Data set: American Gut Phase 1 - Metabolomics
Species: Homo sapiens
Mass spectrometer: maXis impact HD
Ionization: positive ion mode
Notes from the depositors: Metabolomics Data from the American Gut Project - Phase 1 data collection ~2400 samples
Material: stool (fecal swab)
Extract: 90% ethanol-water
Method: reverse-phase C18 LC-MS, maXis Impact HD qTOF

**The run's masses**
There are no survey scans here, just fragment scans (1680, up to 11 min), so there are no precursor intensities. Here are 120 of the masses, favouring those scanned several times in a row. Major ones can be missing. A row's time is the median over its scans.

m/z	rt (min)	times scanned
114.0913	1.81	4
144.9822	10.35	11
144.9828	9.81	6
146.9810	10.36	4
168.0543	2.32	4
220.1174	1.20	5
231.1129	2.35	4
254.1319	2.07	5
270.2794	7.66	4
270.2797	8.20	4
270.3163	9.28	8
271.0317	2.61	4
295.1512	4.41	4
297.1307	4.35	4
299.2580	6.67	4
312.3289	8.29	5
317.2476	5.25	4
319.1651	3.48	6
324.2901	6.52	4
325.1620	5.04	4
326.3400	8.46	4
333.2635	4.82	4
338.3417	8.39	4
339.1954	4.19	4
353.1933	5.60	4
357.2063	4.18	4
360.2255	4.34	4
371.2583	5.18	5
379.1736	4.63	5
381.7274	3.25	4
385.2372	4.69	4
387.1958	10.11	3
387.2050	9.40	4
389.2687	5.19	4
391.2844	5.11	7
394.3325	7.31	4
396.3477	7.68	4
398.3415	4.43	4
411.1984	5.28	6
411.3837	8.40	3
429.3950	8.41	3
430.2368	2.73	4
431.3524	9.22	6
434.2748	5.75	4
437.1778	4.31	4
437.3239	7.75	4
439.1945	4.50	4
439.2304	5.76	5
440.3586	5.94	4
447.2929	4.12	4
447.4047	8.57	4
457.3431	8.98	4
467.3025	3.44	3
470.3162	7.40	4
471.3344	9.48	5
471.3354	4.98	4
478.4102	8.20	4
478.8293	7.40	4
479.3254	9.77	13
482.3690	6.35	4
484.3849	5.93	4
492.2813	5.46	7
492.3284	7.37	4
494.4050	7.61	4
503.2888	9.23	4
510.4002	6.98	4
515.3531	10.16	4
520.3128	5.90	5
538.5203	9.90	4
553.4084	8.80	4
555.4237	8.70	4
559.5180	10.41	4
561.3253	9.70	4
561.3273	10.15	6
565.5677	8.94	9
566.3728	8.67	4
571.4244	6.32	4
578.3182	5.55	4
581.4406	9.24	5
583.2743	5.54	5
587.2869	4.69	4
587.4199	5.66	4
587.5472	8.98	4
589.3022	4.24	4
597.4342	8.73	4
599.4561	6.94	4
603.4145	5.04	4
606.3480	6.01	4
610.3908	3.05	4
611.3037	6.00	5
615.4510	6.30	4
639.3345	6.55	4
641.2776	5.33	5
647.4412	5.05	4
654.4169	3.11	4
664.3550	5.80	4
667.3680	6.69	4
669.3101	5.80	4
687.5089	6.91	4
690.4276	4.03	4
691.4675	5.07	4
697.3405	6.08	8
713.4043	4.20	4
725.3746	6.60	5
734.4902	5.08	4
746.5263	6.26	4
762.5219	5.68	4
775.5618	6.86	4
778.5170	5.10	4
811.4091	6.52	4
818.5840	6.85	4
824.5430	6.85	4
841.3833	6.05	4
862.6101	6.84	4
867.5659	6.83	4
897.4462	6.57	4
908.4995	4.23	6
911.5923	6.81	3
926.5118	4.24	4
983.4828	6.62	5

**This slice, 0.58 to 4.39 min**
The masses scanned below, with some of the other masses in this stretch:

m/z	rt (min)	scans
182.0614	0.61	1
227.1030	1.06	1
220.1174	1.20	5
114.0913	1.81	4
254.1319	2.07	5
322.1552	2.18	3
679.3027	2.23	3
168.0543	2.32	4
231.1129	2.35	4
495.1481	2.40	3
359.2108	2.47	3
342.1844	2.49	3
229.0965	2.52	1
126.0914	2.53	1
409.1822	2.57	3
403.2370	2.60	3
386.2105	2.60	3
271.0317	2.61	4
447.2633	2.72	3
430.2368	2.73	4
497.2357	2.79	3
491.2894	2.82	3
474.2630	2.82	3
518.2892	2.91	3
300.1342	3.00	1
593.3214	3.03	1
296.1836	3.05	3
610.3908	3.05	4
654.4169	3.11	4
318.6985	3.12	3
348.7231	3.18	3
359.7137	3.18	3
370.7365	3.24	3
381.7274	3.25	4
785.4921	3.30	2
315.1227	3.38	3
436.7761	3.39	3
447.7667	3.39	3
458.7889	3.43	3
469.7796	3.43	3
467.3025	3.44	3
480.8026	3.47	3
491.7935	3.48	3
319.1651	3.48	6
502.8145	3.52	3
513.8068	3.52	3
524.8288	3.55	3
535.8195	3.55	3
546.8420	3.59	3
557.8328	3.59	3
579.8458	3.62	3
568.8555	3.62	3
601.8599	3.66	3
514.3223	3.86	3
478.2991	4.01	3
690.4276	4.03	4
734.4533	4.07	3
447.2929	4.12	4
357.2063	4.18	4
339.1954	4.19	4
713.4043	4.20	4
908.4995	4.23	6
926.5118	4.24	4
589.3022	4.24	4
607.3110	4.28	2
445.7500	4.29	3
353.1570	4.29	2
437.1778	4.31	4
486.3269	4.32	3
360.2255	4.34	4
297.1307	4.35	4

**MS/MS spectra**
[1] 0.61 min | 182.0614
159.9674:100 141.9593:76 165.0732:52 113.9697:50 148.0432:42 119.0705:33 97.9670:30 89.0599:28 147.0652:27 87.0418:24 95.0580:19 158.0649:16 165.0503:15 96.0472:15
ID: By mass alone: 119.0705 C5H11O3+, 89.0599 C4H9O2+. No formula scored well. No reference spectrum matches.

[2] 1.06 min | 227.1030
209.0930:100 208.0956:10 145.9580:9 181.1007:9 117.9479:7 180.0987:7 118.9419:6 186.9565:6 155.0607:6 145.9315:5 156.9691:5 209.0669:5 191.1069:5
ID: Precursor loses H2O to 209.0930. Composition C10H15N2O4+; not identified further. This scan alone may not settle the call.

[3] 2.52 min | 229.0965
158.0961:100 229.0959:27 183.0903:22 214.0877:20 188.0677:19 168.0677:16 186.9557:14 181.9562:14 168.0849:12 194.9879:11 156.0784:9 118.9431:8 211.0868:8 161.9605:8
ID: Precursor loses CH2O2 to 183.0903. Tentative composition C13H13N2O2+.

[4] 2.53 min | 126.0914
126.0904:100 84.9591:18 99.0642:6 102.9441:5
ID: Tentative composition C7H12NO+.

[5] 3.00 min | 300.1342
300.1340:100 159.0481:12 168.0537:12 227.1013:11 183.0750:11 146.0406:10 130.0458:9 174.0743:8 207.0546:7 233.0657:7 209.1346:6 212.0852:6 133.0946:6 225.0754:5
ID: Tentative composition C11H19ClN7O+. This scan alone may not settle the call.

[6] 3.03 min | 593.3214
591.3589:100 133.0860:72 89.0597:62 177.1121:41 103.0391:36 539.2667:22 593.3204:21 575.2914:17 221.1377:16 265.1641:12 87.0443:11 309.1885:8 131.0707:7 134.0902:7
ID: By mass alone: 131.0707 C6H11O3+, 103.0391 C4H7O3+, 89.0597 C4H9O2+, 87.0443 C4H7O2+. No formula scored well. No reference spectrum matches.

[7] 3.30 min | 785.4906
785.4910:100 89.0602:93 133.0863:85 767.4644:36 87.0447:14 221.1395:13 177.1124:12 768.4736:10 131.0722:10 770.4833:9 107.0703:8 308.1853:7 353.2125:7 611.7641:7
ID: [M+NH4]+ of C34H70O18; best candidate, uncertain: HO-PEG17-OH, OCCOCCOCCOCCOCCOCCOCCOCCOCCOCCOCCOCCOCCOCCOCCOCCOCCO. What was isolated is the M+1 isotope of that ion.

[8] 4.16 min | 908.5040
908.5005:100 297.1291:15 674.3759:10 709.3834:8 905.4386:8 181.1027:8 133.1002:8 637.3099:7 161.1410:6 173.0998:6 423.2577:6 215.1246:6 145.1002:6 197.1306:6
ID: Tentative composition C47H74NO16+.
Structure candidates for C47H75NO17 [M+H-H2O]+, most likely first: Nystatin, CC1C=CC=CCCC=CC=CC=CC=CC(OC2OC(C)C(O)C(N)C2O)CC2OC(O)(CC(O)C(O)CCC(O)CC(O)CC(O)CC(=O)OC(C)C(C)C1O)CC(O)C2C(=O)O (15%) | not listed (85%)

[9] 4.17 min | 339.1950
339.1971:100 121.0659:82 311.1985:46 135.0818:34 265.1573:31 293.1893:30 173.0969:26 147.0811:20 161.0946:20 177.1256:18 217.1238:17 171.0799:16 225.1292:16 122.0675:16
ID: Precursor loses CO to 311.1985, CH2O2 to 293.1893. Composition C22H27O3+; not identified further. This scan alone may not settle the call.

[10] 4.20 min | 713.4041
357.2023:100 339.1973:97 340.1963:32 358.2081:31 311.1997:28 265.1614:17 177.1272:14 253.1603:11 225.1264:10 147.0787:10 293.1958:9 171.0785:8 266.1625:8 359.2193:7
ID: Tentative composition C44H57O8+. Another ion of the same compound would help confirm this. Much of the strong signal is not assigned to this ion.

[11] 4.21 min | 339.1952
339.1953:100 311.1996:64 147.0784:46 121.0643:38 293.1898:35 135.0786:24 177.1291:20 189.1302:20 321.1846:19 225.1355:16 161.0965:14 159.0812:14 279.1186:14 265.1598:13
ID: Precursor loses H2O to 321.1846, CO to 311.1996, CH2O2 to 293.1898. Composition C22H27O3+; not identified further.

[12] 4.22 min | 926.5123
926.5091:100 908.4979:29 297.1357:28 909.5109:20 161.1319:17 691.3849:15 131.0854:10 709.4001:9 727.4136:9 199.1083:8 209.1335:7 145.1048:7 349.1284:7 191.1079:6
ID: Precursor loses H2O to 908.4979. [M+H]+ of C47H75NO17; probably Nystatin, CC1C=CC=CCCC=CC=CC=CC=CC(OC2OC(C)C(O)C(N)C2O)CC2OC(O)(CC(O)C(O)CCC(O)CC(O)CC(O)CC(=O)OC(C)C(C)C1O)CC(O)C2C(=O)O or a near isomer.
Structure candidates for C47H75NO17 [M+H]+, most likely first: Nystatin, CC1C=CC=CCCC=CC=CC=CC=CC(OC2OC(C)C(O)C(N)C2O)CC2OC(O)(CC(O)C(O)CCC(O)CC(O)CC(O)CC(=O)OC(C)C(C)C1O)CC(O)C2C(=O)O (34%) | CC1C=CC=CCCC=CC=CC=CC=CC(OC2OC(C)C(O)C(N)C2O)CC(O)C(C(=O)O)C(O)CC(=O)CC(O)C(O)CCC(O)CC(O)CC(O)CC(=O)OC(C)C(C)C1O (10%) | CC(O)C(C)C1OC(=O)CC(O)CC(O)CC(O)CCC(O)C(O)CC2(O)CC(O)C(C(=O)O)C(CC(OC3OC(C)C(O)C(N)C3O)C=CC=CC=CC=CCCC=CC=CC1C)O2 (4%) | CC1C=CC=CCC=CC=CC=CC=CCC(OC2OC(C)C(O)C(N)C2O)CC2OC(O)(CC(O)C(O)CCC(O)CC(O)CC(O)CC(=O)OC(C)C(C)C1O)CC(O)C2C(=O)O (4%) | not listed (48%)

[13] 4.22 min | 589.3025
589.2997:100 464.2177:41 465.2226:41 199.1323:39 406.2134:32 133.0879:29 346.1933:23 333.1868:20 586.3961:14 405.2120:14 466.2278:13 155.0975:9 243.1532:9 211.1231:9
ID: Ion C33H41N4O6+, likely [M+H]+ of C33H40N4O6; structure open. Class: Tetrapyrroles and derivatives. This scan alone may not settle the call.
Structure candidates for C33H40N4O6 [M+H]+, most likely first: C=CC1=C(C)C(CC2=NC(=Cc3[nH]c(CC4NC(=O)C(C)=C4CC)c(C)c3CCC(=O)O)C(CCC(=O)O)=C2C)NC1=O (27%) | CCC1=C(C)C(C=c2[nH]c(=Cc3[nH]c(CC4NC(=O)C(C)=C4CC)c(C)c3CCC(=O)O)c(CCC(=O)O)c2C)=NC1=O (3%) | CCC1=C(C)C(=O)N=C1C=c1[nH]c(=Cc2[nH]c(CC3NC(=O)C(CC)=C3C)c(C)c2CCC(=O)O)c(CCC(=O)O)c1C (3%) | not listed (67%)

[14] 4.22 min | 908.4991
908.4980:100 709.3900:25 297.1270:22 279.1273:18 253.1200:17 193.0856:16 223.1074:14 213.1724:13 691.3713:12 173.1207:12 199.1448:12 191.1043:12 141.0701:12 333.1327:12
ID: Ion C47H74NO16+, likely [M+H]+ of C47H73NO16; structure open.
Structure candidates, most likely first: CC1C=CC=CC=CC=CC=CC=CC=CC(OC2OC(C)C(O)C(N)C2O)CC2OC(O)(CC(O)CC(O)CCCC(O)CC(O)CC(=O)OC(C)C(C)C1O)CC(O)C2C(=O)O as [M+H]+ (14%) | CC1C=CC=CC=CC=CC=CC=CC=CC(OC2OC(C)C(O)C(N)C2O)CC2OC(O)(CC(O)CCCC(O)CC(O)CC(O)CC(=O)OC(C)C(C)C1O)CC(O)C2C(=O)O as [M+H]+ (8%) | CC1C=CC=CC=CC=CC=CC=CC=CC(OC2OC(C)C(O)C(N)C2O)CC2OC(O)(CC(O)CCC(O)CCC(O)CC(O)CC(=O)OC(C)C(C)C1O)CC(O)C2C(=O)O as [M+H]+ (6%) | Nystatin, CC1C=CC=CCCC=CC=CC=CC=CC(OC2OC(C)C(O)C(N)C2O)CC2OC(O)(CC(O)C(O)CCC(O)CC(O)CC(O)CC(=O)OC(C)C(C)C1O)CC(O)C2C(=O)O as [M+H-H2O]+ (6%) | CC1C=CC=CCCC=CC=CC=CC=CC(OC2OC(C)C(O)C(N)C2O)CC2OC(O)(C=CC2C(=O)O)CC(O)C(O)CCC(O)CC(O)CC(O)CC(=O)OC(C)C(C)C1O as [M+H]+ (5%) | not listed (61%)

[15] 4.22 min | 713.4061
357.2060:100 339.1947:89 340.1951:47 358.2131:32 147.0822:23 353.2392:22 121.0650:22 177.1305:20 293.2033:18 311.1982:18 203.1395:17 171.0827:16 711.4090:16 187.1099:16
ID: Composition C44H57O8+; not identified further. This scan alone may not settle the call.

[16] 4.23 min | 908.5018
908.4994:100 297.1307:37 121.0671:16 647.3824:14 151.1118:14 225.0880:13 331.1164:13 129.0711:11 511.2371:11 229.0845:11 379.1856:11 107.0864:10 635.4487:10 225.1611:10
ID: Composition C47H74NO16+; not identified further. This scan alone may not settle the call.

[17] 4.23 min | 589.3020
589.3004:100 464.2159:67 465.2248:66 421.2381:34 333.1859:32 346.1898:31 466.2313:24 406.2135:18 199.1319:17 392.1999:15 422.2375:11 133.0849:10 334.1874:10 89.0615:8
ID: Tentative composition C33H41N4O6+. Class: Tetrapyrroles and derivatives.
Structure candidates for C33H40N4O6 [M+H]+, most likely first: C=CC1=C(C)C(CC2=NC(=Cc3[nH]c(CC4NC(=O)C(C)=C4CC)c(C)c3CCC(=O)O)C(CCC(=O)O)=C2C)NC1=O (38%) | CCC1=C(C)C(=O)N=C1C=c1[nH]c(=Cc2[nH]c(CC3NC(=O)C(CC)=C3C)c(C)c2CCC(=O)O)c(CCC(=O)O)c1C (6%) | not listed (56%)

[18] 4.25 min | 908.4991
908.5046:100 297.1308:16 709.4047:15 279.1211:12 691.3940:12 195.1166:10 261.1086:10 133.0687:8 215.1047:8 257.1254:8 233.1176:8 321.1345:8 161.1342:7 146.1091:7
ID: Tentative composition C47H74NO16+.

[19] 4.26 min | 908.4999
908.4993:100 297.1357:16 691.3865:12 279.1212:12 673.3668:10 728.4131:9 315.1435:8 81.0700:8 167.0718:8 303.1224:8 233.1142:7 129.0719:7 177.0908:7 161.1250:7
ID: Composition C47H74NO16+; not identified further.

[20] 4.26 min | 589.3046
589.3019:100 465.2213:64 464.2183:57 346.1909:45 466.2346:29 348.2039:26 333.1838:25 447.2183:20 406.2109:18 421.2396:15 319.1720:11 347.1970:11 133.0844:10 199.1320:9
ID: Ion C33H41N4O6+, likely [M+H]+ of C33H40N4O6; structure open. Class: Tetrapyrroles and derivatives. This scan alone may not settle the call.

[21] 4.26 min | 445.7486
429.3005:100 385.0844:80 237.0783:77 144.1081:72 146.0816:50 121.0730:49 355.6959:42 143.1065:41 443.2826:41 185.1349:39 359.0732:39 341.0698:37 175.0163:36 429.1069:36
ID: By mass alone: 146.0816 C6H12NO3+. No formula scored well. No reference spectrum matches.

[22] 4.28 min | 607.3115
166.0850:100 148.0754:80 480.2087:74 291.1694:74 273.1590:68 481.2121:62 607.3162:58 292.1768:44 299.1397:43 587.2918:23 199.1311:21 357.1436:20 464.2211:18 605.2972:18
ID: No formula scored well. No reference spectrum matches.

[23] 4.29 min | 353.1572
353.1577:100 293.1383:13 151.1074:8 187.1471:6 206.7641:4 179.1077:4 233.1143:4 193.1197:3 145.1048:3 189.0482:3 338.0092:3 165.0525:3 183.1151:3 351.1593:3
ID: Tentative composition C16H26NaO7+.

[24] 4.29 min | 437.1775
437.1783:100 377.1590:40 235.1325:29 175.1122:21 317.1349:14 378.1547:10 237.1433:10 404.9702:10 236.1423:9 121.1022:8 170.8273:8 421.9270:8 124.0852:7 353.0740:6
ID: Tentative composition C20H30NaO9+.

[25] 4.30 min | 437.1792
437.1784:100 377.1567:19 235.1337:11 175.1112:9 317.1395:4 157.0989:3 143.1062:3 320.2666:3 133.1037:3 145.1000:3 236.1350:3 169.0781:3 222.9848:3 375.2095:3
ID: Precursor loses C2H4O2 to 377.1567. Tentative composition C20H30NaO9+.

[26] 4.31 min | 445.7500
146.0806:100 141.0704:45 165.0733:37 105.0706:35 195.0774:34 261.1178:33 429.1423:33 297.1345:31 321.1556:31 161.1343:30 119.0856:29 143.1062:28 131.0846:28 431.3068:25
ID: By mass alone: 146.0806 C6H12NO3+, 141.0704 C11H9+, 131.0846 C10H11+, 119.0856 C9H11+, 105.0706 C8H9+. No formula scored well. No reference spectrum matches.

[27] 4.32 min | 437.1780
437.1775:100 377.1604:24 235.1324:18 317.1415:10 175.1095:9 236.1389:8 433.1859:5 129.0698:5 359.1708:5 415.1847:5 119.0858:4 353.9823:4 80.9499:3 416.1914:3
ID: Tentative composition C20H30NaO9+.

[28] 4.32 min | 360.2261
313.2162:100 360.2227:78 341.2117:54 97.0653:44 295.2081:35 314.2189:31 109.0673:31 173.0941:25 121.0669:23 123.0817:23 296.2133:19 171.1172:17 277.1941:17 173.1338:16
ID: By mass alone: 97.0653 C6H9O+. No formula scored well. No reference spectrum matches.

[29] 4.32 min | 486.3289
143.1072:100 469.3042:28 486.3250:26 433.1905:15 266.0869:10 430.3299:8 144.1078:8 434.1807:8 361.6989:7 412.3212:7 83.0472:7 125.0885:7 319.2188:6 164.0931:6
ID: Ion C22H48NO10+, likely [M+NH4]+ of C22H44O10; structure open. This scan alone may not settle the call.
Structure candidates for C22H44O10 [M+NH4]+, most likely first: CCCCCC(=O)OCCOCCOCCOCCOCCOCCOCCOCCO (32%) | not listed (68%)

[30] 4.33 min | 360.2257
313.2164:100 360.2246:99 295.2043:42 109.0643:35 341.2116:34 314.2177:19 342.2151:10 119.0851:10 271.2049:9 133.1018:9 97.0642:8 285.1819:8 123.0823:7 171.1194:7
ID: By mass alone: 119.0851 C9H11+. No formula scored well. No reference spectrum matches.

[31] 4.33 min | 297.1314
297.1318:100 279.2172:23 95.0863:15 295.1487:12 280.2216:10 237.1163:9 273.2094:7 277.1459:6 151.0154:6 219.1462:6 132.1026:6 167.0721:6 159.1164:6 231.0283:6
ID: Composition C13H22NaO6+; not identified further. This scan alone may not settle the call.

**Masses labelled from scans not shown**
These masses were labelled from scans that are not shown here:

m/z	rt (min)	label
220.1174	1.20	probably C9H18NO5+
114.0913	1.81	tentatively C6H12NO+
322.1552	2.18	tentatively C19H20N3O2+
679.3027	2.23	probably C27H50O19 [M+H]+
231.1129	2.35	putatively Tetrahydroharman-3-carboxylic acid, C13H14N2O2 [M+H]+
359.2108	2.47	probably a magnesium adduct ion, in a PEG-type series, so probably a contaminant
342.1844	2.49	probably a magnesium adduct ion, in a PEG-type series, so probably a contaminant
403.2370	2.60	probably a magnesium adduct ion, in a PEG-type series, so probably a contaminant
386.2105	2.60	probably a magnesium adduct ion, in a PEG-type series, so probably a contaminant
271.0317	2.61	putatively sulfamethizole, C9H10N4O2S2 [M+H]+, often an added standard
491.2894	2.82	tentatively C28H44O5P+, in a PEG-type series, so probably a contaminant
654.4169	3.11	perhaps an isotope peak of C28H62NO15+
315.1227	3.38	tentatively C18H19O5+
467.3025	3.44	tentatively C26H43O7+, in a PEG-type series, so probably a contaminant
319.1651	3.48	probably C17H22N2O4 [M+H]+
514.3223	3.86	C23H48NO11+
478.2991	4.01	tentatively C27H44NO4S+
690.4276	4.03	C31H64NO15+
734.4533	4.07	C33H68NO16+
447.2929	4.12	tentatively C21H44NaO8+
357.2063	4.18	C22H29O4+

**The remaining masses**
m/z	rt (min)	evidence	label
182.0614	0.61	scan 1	unknown
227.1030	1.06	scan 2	probably C10H15N2O4+
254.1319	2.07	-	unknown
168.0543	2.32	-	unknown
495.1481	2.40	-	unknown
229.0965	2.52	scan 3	tentatively C13H13N2O2+
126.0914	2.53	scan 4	tentatively C7H12NO+
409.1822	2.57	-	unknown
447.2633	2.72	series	likely an ethoxylated polymer, in a series with steps of C2H4O
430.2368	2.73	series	likely an ethoxylated polymer, in a series with steps of C2H4O
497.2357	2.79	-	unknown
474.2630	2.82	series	likely an ethoxylated polymer, in a series with steps of C2H4O
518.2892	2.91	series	likely an ethoxylated polymer, in a series with steps of C2H4O
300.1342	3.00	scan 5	tentatively C11H19ClN7O+
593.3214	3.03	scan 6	unknown
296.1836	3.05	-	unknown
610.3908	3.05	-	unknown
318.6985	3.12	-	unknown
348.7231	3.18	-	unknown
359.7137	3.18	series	likely an ethoxylated polymer, in a series with steps of C2H4O
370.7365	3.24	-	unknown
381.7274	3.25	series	likely an ethoxylated polymer, in a series with steps of C2H4O
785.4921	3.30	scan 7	perhaps an isotope peak of C34H74NO18+
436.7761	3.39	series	likely an ethoxylated polymer, in a series with steps of C2H4O
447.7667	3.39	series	likely an ethoxylated polymer, in a series with steps of C2H4O
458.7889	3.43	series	likely an ethoxylated polymer, in a series with steps of C2H4O
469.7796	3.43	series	likely an ethoxylated polymer, in a series with steps of C2H4O
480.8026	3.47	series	likely an ethoxylated polymer, in a series with steps of C2H4O
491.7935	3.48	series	likely an ethoxylated polymer, in a series with steps of C2H4O
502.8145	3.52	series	likely an ethoxylated polymer, in a series with steps of C2H4O
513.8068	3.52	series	likely an ethoxylated polymer, in a series with steps of C2H4O
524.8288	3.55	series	likely an ethoxylated polymer, in a series with steps of C2H4O
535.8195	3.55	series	likely an ethoxylated polymer, in a series with steps of C2H4O
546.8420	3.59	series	likely an ethoxylated polymer, in a series with steps of C2H4O
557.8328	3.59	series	likely an ethoxylated polymer, in a series with steps of C2H4O
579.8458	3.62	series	likely an ethoxylated polymer, in a series with steps of C2H4O
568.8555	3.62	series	likely an ethoxylated polymer, in a series with steps of C2H4O
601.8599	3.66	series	likely an ethoxylated polymer, in a series with steps of C2H4O
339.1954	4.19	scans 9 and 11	probably C22H27O3+
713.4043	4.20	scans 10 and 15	tentatively C44H57O8+ (the spectrum may be mixed)
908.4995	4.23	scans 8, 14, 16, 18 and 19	probably C47H73NO16 [M+H]+
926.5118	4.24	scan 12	likely Nystatin or an isomer, C47H75NO17 [M+H]+
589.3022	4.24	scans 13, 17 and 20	probably C33H40N4O6 [M+H]+
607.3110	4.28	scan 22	unknown
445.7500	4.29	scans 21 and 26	unknown
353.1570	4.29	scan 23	tentatively C16H26NaO7+
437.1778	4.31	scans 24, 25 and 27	tentatively C20H30NaO9+
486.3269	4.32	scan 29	probably C22H44O10 [M+NH4]+
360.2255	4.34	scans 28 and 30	unknown
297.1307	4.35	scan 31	probably C13H22NaO6+